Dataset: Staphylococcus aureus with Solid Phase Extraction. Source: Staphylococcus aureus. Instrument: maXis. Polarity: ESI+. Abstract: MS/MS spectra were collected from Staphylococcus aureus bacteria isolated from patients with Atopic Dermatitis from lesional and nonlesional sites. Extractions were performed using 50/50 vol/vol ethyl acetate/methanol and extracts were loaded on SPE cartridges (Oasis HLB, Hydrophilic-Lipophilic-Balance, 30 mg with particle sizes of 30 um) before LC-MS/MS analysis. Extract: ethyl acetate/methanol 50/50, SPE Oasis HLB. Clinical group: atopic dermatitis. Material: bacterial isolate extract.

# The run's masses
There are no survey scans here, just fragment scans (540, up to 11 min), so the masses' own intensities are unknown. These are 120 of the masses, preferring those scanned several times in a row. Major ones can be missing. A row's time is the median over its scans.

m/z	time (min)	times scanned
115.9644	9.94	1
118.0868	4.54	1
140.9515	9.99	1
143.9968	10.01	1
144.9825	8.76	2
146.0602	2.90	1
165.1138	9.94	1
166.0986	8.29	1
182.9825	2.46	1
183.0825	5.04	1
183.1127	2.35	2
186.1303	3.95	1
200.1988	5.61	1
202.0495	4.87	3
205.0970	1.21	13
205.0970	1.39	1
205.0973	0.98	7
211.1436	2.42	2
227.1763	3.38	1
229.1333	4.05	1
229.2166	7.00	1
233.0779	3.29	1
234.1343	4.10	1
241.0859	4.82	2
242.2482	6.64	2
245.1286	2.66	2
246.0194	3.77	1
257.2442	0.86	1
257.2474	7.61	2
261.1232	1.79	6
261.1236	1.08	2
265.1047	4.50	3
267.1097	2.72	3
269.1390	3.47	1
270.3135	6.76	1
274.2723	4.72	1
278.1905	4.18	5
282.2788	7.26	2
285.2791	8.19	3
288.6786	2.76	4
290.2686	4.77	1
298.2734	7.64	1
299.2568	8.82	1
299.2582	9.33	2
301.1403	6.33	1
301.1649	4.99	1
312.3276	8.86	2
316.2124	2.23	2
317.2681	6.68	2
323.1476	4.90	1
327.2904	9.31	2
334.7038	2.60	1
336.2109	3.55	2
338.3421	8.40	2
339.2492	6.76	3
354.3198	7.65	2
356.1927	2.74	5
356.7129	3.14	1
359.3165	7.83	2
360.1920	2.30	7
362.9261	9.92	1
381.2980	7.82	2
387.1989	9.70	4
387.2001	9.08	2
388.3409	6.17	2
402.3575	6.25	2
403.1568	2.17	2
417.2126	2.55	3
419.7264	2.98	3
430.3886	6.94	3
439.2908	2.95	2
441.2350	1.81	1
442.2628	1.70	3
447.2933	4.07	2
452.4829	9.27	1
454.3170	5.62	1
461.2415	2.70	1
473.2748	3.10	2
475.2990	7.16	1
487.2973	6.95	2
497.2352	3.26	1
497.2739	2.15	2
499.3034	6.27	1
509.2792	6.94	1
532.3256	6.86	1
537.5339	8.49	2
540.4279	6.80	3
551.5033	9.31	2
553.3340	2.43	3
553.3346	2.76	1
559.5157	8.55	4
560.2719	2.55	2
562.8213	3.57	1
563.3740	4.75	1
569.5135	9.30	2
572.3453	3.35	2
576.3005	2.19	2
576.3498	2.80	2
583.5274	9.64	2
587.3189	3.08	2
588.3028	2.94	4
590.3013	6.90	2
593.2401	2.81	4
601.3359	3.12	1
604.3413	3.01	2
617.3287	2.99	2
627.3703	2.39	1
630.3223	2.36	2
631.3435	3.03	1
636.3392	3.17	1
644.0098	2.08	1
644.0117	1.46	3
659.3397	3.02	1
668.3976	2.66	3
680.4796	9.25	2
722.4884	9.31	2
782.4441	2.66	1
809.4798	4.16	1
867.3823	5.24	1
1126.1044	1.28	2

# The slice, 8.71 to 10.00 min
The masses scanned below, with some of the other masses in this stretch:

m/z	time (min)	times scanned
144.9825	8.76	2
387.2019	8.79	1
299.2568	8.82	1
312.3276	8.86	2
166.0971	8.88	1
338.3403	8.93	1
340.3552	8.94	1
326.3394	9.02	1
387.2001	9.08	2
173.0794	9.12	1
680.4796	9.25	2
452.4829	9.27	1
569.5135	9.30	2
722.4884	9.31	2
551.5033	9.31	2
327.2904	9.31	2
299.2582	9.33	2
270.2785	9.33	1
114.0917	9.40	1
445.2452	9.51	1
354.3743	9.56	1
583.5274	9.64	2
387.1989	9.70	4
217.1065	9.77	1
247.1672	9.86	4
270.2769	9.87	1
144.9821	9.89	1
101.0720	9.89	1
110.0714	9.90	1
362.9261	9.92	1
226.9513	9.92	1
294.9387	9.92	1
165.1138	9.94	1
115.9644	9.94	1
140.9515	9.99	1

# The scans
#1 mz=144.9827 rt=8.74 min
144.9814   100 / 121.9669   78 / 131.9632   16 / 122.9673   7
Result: Reads as iron adduct ion (FeC3H7NO2+). This scan alone may not settle the call.

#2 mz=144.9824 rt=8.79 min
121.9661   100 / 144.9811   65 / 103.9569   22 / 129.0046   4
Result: Reads as iron adduct ion (FeC3H7NO2+). This scan alone may not settle the call.

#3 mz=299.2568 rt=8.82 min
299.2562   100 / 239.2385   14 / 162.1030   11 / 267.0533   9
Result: Ion formula probably C18H35O3+. This scan alone may not settle the call.

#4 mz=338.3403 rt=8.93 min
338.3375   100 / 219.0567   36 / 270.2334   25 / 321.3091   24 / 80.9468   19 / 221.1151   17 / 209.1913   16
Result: Ion formula probably C22H44NO+. This scan alone may not settle the call.

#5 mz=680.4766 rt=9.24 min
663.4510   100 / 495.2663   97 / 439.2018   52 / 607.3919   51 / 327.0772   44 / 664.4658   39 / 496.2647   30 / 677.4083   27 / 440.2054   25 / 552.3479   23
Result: Ion formula probably C42H67NO4P+.
Assigned peaks:
- 439.2018 C26H32O4P+
- 495.2663 C30H40O4P+
- 496.2647 C29H39NO4P+
- 607.3919 C38H56O4P+ loss of C4H11N
- 663.4510 C42H64O4P+ loss of NH3

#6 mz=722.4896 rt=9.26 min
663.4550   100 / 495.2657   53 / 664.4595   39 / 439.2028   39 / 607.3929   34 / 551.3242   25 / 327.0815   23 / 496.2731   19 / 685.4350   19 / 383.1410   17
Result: Ion formula probably C44H69NO5P+.
Assigned peaks:
- 439.2028 C26H32O4P+
- 495.2657 C30H40O4P+
- 551.3242 C34H48O4P+
- 607.3929 C38H56O4P+
- 663.4550 C42H64O4P+ loss of C2H5NO

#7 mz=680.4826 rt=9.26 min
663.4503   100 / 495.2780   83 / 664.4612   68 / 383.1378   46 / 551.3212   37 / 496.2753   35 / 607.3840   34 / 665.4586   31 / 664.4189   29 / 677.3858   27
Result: Ion formula probably C42H67NO4P+. Class: Organic phosphoric acids and derivatives. This scan alone may not settle the call.
Assigned peaks:
- 383.1378 C22H24O4P+
- 551.3212 C34H48O4P+
- 607.3840 C38H56O4P+ loss of C4H11N
- 663.4503 C42H64O4P+ loss of NH3

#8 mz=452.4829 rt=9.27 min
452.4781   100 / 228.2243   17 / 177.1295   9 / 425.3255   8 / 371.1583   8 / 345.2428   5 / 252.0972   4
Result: Ion formula probably C30H62NO+. This scan alone may not settle the call.

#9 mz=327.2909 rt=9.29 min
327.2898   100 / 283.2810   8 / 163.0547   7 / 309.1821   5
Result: Ion formula probably C20H39O3+. Possibly formed in the source.

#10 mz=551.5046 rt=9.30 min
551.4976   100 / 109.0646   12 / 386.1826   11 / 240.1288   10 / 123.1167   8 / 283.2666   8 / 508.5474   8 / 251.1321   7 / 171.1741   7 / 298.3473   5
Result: Ion formula probably C35H67O4+. This ion alone may not settle the call.

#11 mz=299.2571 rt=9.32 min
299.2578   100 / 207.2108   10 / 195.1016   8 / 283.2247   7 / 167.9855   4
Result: Ion C18H35O3+, likely [M+H]+ of C18H34O3; structure open.
Assigned peaks:
- 207.2108 C15H27+ loss of C3H8O3
- 283.2247 C17H31O3+ loss of CH4
- 299.2578 precursor
Ranked candidates for C18H34O3 [M+H]+:
- FA 18:1+1O, CCCCCCCCC1OC1CCCCCCCC(=O)O: 14%
- none of these: 86%

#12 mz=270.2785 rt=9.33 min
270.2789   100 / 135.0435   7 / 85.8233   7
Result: Ion formula probably C17H36NO+. This scan alone may not settle the call.

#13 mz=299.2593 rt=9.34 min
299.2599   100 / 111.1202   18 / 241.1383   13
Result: Ion formula probably C18H35O3+. Possibly formed in the source.

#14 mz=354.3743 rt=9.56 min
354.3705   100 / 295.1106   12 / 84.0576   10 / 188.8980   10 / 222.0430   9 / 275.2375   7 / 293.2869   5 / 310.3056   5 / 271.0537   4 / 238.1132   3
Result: Ion formula probably C23H48NO+. This scan alone may not settle the call.

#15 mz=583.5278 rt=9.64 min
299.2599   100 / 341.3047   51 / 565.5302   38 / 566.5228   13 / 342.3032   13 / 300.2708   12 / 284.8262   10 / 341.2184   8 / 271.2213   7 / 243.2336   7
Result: Ion C36H71O5+, likely [M+H]+ of C36H70O5; structure open.
Assigned peaks:
- 243.2336 C15H31O2+
- 299.2599 C18H35O3+
- 341.3047 C21H41O3+

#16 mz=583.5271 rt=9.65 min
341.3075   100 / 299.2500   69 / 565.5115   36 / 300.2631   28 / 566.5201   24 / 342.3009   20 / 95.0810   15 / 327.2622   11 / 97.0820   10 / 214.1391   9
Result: Ion C36H71O5+, likely [M+H]+ of C36H70O5; structure open. This scan alone may not settle the call.
Assigned peaks:
- 341.3075 C21H41O3+
- 565.5115 C36H69O4+ loss of H2O

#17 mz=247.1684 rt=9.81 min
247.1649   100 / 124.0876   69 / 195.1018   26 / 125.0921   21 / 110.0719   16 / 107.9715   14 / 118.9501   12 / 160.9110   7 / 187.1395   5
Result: The ion is C12H19N6+. This scan alone may not settle the call.
Assigned peaks:
- 110.0719 C5H8N3+
- 124.0876 C6H10N3+
- 247.1649 precursor

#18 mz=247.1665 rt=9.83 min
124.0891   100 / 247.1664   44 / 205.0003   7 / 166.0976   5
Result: Ion formula probably C12H19N6+. This scan alone may not settle the call. Some main peaks are unassigned, so the spectrum may be mixed.

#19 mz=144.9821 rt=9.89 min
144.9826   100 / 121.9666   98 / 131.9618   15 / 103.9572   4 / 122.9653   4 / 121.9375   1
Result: Reads as chromium adduct ion (CrC2H7NO3+).

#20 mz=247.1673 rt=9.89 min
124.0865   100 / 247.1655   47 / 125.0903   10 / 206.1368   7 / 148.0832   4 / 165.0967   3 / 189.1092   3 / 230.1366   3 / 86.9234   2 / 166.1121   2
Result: Ion formula probably C12H19N6+. This scan alone may not settle the call.
Assigned peaks:
- 124.0865 C6H10N3+
- 247.1655 precursor

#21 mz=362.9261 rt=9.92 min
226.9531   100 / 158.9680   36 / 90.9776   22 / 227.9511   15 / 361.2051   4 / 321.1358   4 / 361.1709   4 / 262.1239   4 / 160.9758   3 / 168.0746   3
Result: Reads as salt cluster ion.

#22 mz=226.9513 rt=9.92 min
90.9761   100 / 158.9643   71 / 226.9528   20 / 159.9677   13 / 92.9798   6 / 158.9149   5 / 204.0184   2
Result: Reads as salt cluster ion. This scan alone may not settle the call.

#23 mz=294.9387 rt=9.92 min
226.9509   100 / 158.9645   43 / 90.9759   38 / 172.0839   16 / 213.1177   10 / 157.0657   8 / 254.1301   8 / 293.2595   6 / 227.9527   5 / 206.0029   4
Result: Reads as salt cluster ion.

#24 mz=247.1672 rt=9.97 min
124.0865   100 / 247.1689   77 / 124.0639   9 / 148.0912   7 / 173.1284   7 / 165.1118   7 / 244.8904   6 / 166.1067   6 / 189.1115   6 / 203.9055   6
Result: Possibly a dimer of the ion at 124.0865. No confident formula. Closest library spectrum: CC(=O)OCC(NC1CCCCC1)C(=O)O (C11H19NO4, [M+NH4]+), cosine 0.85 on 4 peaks; too weak to name it.

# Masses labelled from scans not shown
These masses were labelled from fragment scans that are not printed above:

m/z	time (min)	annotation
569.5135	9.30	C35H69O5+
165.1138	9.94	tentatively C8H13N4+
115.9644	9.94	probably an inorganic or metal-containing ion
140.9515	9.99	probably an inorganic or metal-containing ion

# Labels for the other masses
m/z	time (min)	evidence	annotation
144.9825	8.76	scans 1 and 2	probably an iron adduct ion
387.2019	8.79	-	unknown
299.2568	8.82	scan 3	tentatively C18H35O3+
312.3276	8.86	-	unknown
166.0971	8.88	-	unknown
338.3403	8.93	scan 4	tentatively C22H44NO+
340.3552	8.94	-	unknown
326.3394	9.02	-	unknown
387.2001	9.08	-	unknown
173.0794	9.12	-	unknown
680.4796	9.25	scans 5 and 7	tentatively C42H67NO4P+
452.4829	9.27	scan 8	tentatively C30H62NO+
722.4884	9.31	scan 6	tentatively C44H69NO5P+
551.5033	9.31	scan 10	tentatively C35H67O4+
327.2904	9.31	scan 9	tentatively C20H39O3+
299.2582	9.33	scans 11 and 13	probably C18H34O3 [M+H]+
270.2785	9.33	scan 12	tentatively C17H36NO+
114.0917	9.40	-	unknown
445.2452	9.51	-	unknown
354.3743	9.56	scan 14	tentatively C23H48NO+
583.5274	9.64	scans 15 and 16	probably C36H70O5 [M+H]+
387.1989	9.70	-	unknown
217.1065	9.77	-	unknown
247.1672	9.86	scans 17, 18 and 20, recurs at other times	probably C12H19N6+ (perhaps background, or a peak's tail)
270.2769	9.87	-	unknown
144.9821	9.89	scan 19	probably a chromium adduct ion
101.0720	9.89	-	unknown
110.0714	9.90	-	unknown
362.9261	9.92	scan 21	probably a salt cluster ion
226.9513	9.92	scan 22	probably a salt cluster ion
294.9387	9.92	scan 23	probably a salt cluster ion